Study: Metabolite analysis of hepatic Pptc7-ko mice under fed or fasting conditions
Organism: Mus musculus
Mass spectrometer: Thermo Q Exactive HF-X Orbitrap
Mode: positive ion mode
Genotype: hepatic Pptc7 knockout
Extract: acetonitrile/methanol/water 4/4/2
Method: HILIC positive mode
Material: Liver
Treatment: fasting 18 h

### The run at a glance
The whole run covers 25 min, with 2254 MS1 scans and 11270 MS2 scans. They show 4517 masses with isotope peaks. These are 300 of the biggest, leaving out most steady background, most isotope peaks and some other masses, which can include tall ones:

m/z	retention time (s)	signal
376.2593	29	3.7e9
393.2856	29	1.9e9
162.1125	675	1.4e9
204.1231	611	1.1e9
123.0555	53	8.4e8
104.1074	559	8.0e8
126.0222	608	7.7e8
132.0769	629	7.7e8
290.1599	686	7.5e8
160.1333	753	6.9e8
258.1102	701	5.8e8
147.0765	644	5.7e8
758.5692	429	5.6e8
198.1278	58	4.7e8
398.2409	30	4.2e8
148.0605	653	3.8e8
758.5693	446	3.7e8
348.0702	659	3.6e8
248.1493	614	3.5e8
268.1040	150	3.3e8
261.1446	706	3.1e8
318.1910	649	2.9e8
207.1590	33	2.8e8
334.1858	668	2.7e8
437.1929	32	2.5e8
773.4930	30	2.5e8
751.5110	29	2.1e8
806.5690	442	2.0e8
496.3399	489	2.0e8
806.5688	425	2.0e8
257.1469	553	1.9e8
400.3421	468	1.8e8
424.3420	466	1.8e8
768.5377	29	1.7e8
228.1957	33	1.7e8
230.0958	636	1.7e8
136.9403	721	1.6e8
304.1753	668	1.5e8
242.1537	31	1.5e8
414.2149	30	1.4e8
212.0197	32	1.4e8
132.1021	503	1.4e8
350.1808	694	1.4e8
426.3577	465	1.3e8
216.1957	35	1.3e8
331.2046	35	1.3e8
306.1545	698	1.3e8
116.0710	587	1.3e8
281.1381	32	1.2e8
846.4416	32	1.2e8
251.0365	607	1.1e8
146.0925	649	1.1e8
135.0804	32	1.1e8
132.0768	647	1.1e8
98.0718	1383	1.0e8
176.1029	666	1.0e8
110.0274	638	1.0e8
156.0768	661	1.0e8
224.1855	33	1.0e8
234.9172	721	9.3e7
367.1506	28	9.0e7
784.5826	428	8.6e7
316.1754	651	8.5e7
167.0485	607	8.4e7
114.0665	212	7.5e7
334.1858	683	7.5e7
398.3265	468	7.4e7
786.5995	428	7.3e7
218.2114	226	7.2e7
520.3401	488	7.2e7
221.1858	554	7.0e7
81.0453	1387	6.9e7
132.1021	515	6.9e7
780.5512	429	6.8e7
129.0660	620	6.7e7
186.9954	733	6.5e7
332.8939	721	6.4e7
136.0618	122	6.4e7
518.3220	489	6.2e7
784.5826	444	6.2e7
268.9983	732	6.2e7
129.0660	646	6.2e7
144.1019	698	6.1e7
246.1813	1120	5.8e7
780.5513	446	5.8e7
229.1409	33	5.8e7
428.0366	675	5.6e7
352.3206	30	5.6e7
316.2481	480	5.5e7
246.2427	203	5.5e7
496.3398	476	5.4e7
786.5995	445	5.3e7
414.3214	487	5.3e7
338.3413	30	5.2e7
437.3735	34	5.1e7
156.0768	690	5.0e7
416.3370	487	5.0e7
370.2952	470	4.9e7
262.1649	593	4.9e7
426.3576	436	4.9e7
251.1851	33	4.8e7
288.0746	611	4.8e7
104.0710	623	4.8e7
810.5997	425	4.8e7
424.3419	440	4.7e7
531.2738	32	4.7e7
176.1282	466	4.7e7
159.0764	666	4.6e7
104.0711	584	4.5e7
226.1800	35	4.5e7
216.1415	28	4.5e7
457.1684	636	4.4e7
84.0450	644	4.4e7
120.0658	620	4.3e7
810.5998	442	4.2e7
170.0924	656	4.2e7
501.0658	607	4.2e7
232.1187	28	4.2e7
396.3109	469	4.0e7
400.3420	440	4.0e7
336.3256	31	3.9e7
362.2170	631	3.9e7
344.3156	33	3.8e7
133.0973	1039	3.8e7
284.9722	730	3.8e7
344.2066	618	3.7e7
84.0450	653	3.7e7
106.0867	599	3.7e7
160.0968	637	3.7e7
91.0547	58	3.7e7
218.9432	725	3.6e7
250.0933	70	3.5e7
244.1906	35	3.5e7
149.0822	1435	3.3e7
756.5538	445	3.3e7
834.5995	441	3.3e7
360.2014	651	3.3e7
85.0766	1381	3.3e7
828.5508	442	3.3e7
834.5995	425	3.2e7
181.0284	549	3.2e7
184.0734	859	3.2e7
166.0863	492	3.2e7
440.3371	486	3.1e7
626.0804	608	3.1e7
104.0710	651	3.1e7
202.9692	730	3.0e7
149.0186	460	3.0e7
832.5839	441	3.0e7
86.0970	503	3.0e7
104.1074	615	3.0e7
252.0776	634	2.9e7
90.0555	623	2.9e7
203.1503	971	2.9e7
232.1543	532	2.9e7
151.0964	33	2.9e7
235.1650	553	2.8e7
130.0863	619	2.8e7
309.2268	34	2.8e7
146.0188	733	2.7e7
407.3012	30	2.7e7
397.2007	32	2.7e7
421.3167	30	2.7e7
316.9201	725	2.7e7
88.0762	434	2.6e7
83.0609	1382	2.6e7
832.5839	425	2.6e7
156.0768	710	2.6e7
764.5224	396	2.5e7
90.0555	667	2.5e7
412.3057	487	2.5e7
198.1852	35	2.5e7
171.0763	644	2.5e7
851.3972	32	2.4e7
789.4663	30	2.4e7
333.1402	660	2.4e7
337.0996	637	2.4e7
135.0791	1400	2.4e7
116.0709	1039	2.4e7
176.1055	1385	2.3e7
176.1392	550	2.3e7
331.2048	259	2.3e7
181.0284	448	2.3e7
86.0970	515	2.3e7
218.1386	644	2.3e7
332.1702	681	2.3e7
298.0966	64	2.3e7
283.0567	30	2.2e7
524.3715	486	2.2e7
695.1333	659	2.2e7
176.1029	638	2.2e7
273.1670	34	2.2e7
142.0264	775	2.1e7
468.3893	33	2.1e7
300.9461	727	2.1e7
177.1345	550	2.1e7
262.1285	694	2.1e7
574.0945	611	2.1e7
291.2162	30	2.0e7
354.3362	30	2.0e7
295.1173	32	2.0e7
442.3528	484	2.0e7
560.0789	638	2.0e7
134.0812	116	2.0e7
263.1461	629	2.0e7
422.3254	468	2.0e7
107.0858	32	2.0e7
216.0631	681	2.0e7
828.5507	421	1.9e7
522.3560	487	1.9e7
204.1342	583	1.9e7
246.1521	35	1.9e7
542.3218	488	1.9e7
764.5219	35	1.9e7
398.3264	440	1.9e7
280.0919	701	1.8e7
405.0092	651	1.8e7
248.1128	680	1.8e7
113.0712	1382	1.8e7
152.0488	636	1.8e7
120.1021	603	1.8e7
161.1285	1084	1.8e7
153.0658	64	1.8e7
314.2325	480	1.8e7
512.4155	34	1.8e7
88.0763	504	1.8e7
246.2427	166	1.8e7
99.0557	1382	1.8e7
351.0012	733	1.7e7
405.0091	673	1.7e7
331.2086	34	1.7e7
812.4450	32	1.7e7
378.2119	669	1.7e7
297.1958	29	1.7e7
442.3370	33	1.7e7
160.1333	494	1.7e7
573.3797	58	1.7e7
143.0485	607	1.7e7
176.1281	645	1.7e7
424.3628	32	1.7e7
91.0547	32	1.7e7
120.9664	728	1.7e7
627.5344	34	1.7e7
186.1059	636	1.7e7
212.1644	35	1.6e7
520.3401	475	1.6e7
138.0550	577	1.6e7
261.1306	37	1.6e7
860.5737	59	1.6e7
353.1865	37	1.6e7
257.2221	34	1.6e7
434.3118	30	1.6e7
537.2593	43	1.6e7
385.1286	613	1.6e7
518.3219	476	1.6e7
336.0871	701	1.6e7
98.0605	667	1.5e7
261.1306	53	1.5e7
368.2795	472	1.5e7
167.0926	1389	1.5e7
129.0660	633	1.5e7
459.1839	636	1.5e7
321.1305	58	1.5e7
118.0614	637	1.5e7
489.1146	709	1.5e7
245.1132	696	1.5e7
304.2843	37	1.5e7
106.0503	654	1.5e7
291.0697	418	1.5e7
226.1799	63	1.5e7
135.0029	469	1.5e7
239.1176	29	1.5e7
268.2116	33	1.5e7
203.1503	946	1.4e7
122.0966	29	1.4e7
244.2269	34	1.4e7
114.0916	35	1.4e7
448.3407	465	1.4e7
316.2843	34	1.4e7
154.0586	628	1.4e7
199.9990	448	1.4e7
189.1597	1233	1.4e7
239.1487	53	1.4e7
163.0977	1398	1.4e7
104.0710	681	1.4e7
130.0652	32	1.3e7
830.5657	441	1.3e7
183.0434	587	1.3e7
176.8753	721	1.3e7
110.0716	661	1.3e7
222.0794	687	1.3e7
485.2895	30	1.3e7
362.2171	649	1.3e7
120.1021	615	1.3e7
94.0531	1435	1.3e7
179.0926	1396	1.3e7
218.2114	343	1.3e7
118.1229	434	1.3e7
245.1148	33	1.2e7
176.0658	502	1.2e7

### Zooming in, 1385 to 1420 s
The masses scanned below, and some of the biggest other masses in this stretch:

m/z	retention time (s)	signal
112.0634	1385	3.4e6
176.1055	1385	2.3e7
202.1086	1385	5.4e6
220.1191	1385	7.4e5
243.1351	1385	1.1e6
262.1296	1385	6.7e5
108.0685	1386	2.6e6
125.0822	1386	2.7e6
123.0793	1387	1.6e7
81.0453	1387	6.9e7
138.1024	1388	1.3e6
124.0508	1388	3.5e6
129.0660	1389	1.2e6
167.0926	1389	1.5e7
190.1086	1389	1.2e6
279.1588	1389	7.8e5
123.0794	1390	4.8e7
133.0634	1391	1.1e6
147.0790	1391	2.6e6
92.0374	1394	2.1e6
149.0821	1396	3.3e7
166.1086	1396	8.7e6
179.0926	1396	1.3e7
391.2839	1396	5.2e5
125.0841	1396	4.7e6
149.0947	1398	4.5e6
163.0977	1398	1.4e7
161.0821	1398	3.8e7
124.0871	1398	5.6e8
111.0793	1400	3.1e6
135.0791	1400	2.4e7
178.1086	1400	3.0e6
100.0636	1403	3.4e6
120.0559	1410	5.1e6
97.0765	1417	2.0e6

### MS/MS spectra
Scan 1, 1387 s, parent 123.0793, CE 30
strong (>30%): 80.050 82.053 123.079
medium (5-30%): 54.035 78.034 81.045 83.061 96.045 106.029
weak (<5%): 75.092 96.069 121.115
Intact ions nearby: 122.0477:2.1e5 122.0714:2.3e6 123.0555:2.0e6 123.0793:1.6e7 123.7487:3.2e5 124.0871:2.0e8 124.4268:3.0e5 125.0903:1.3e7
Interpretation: Low-mass fragments fit 83.061 C4H7N2+, 81.045 C4H5N2+, 80.050 C5H6N+, 78.034 C5H4N+. No formula scored well. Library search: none.

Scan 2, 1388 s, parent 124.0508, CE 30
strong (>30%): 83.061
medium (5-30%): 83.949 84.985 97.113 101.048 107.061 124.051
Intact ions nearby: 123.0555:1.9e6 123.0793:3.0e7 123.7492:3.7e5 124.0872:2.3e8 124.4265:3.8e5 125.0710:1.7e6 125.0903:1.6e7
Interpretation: No formula scored well. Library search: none. The spectrum may be mixed.

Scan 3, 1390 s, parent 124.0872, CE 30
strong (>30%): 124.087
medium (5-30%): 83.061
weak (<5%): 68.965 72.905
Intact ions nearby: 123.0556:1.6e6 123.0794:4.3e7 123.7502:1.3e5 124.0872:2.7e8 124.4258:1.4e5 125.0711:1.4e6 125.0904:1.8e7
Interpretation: Ion formula probably C6H10N3+.

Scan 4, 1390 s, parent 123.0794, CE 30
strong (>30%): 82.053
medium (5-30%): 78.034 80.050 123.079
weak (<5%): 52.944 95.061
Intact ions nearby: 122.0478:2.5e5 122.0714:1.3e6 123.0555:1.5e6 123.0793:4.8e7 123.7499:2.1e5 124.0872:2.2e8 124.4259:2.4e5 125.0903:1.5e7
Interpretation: Low-mass fragments fit 80.050 C5H6N+, 78.034 C5H4N+. No formula scored well. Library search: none.

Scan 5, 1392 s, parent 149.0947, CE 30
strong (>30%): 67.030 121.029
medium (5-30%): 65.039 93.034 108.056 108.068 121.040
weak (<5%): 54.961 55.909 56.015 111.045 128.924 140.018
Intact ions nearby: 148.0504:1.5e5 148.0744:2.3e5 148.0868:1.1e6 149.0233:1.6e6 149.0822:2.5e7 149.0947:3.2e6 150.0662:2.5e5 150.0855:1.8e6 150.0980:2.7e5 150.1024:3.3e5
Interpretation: Low-mass fragments fit 108.056 C5H6N3+, 93.034 C6H5O+. No formula scored well. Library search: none. The spectrum may be mixed.

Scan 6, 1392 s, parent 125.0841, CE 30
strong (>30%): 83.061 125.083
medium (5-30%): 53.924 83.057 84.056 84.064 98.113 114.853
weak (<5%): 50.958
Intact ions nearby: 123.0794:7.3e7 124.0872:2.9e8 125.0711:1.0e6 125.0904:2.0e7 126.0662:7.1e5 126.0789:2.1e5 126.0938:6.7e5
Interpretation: Low-mass fragments fit 84.056 C3H6N3+, 83.061 C4H7N2+. No formula scored well. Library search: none. The spectrum may be mixed.

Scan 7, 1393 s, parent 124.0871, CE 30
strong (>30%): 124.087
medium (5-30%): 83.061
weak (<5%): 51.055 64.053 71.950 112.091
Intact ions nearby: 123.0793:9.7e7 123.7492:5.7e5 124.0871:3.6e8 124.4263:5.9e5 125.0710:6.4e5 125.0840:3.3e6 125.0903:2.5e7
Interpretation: Composition C6H10N3+; not identified further. This scan alone may not settle the call.

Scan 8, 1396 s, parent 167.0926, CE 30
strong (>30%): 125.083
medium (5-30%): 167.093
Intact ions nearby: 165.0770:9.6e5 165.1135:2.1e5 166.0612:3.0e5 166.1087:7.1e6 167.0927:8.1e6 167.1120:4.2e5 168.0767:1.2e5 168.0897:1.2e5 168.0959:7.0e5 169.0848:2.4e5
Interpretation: Mass differences fit C2H2O to 125.083. C7H11N4O+; most likely C7H10N4O as [M+H]+. No structure assigned. Class: Organonitrogen compounds.
Chance of each structure for C7H10N4O [M+H]+: CC(=O)Nc1nc(C)nc(C)n1 (in silico), p=9%; CC(=O)Nc1nnc(C)c(C)n1 (in silico), p=7%; something else, p=84%

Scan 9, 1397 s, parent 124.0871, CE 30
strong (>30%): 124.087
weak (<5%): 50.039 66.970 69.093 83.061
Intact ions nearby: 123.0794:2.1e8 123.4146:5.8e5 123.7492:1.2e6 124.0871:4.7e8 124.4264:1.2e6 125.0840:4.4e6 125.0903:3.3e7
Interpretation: Composition C6H10N3+; not identified further. This scan alone may not settle the call.

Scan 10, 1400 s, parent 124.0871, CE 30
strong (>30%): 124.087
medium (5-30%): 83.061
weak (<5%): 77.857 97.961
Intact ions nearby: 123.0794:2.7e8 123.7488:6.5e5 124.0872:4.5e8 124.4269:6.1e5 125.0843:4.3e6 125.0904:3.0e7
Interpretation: Composition C6H10N3+; not identified further. This scan alone may not settle the call.

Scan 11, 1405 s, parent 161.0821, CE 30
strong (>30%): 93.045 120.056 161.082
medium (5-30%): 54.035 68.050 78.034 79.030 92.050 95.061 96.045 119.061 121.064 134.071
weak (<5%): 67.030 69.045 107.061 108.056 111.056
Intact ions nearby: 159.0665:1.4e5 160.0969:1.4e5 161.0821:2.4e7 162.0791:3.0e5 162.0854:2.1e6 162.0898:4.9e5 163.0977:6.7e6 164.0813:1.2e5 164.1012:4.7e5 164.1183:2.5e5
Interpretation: Composition C8H9N4+; not identified further.

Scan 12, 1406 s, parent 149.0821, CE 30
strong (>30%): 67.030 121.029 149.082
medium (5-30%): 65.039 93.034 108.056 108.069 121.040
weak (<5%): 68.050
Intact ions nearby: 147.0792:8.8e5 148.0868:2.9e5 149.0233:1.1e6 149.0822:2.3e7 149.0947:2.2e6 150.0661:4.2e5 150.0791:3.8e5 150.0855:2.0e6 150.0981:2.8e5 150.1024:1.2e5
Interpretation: Composition C7H9N4+; not identified further.
Chance of each structure for C7H8N4 [M+H]+: (2,6-dimethylpyrimidin-4-yl)cyanamide, Cc1cc(NC#N)nc(C)n1, p=40%; 5,7-dimethyl-[1,2,4]triazolo[1,5-a]pyrimidine, Cc1cc(C)n2ncnc2n1, p=8%; (4,6-Dimethylpyrimidin-2-yl)cyanamide, Cc1cc(C)nc(NC#N)n1, p=6%; something else, p=46%

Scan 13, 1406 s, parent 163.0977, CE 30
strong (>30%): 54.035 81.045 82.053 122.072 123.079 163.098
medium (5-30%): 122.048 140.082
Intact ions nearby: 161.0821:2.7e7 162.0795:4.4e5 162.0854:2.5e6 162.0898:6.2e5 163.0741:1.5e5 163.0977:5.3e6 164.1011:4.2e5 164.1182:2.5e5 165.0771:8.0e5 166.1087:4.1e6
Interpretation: Composition C8H11N4+; not identified further.

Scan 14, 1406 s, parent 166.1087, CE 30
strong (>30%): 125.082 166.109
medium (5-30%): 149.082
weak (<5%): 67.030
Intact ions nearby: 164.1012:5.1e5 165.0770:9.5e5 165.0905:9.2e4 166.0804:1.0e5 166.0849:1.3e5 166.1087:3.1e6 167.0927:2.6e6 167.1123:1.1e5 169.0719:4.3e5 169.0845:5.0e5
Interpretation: Composition C7H12N5+; not identified further.

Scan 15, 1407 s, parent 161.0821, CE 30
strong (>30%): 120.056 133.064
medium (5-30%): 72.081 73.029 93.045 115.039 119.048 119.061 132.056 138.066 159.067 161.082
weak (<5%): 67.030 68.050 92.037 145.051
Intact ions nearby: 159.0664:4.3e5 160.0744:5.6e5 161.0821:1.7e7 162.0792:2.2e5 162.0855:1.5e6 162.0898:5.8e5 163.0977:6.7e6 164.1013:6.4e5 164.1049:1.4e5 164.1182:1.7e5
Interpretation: Composition C8H9N4+; not identified further.

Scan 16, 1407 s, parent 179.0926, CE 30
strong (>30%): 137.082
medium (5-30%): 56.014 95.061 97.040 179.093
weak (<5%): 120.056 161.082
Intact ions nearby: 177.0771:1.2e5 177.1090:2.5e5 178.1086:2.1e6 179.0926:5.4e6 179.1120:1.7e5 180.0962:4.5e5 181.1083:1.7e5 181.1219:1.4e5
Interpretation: Assigned ions: 137.082 C6H9N4+, 97.040 C4H5N2O+, 95.061 C5H7N2+, 56.014 C2H2NO+. Composition C8H11N4O+; not identified further.

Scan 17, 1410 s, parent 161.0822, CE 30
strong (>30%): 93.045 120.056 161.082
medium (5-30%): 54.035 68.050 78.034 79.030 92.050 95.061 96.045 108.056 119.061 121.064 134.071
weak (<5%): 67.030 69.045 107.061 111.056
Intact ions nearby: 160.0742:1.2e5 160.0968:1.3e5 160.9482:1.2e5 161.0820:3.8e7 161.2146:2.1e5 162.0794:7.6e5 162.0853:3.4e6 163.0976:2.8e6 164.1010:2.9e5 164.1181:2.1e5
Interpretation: Composition C8H9N4+; not identified further.

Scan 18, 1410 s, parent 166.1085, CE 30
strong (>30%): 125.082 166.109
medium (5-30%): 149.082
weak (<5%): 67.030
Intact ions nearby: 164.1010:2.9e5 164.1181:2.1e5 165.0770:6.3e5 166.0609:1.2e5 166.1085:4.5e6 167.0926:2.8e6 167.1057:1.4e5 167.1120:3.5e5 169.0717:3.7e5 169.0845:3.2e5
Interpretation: Composition C7H12N5+; not identified further.

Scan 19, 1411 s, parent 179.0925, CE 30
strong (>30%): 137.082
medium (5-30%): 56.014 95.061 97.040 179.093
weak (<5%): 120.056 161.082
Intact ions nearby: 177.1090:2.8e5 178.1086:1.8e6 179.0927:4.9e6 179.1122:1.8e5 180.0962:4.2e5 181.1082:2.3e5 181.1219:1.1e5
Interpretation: Composition C8H11N4O+; not identified further.

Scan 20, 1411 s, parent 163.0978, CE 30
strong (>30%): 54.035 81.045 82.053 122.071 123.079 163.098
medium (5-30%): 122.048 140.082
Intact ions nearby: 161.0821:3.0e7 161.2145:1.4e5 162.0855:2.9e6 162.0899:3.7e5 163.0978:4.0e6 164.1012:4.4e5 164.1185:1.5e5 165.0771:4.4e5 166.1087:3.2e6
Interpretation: Assigned product ions: 122.071 C6H8N3+, 81.045 C4H5N2+. Composition C8H11N4+; not identified further.

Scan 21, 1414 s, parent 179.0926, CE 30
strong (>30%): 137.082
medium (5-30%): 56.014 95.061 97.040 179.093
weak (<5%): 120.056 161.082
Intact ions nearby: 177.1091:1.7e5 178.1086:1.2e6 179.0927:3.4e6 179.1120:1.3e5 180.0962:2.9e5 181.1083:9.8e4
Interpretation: Composition C8H11N4O+; not identified further.

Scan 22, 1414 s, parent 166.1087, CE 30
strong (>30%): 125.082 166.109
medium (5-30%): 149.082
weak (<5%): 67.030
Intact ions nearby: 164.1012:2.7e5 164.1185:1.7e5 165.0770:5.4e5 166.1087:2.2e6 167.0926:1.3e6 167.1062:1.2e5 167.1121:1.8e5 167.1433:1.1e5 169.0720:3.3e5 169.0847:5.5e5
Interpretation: Composition C7H12N5+; not identified further.

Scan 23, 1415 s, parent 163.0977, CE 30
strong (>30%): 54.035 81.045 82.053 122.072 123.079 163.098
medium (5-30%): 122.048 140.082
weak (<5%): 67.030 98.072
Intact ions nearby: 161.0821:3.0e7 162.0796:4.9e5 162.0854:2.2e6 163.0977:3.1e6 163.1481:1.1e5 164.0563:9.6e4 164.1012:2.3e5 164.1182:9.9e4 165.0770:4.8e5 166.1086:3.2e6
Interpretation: Composition C8H11N4+; not identified further.

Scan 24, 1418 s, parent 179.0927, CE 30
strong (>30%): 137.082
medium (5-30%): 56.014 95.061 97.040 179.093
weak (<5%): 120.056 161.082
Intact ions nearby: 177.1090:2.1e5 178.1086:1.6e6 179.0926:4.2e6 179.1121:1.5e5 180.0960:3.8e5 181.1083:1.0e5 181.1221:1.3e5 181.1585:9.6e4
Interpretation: Assigned product ions: 137.082 C6H9N4+, 97.040 C4H5N2O+, 95.061 C5H7N2+, 56.014 C2H2NO+. Composition C8H11N4O+; not identified further.

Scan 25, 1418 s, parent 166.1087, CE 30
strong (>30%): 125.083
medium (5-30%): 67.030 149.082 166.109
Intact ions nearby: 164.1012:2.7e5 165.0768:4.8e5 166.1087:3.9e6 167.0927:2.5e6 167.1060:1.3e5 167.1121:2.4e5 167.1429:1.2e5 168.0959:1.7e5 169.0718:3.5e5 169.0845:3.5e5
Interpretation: Composition C7H12N5+; not identified further.

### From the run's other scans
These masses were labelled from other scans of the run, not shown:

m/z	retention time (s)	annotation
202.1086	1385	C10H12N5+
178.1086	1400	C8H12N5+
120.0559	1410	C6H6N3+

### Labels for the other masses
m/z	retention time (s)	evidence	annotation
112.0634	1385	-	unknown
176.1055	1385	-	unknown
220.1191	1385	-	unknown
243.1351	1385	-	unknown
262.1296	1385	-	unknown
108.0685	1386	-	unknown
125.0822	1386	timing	probably an in-source fragment of the molecule that gives 167.0926 (C7H10N4O)
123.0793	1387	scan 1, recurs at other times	unknown (perhaps background, or a peak's tail)
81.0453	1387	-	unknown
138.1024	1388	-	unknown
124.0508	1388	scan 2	unknown
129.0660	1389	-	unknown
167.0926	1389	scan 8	probably C7H10N4O [M+H]+
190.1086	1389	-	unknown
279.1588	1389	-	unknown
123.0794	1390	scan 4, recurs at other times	unknown (perhaps background, or a peak's tail)
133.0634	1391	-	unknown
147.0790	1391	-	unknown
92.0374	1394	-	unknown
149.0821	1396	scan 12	C7H9N4+
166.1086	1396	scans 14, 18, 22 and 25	C7H12N5+
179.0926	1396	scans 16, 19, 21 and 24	C8H11N4O+
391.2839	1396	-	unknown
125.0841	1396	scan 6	unknown
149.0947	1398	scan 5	unknown
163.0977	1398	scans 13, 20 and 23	C8H11N4+
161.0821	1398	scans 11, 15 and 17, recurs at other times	C8H9N4+ (perhaps background, or a peak's tail)
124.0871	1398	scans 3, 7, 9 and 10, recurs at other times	tentatively C6H10N3+ (perhaps background, or a peak's tail)
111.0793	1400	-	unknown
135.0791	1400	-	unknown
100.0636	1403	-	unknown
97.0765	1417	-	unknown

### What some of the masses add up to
- At 1389 s, 2 masses probably come from one molecule, C7H10N4O: 167.0926 [M+H]+ and 125.0822 fragment.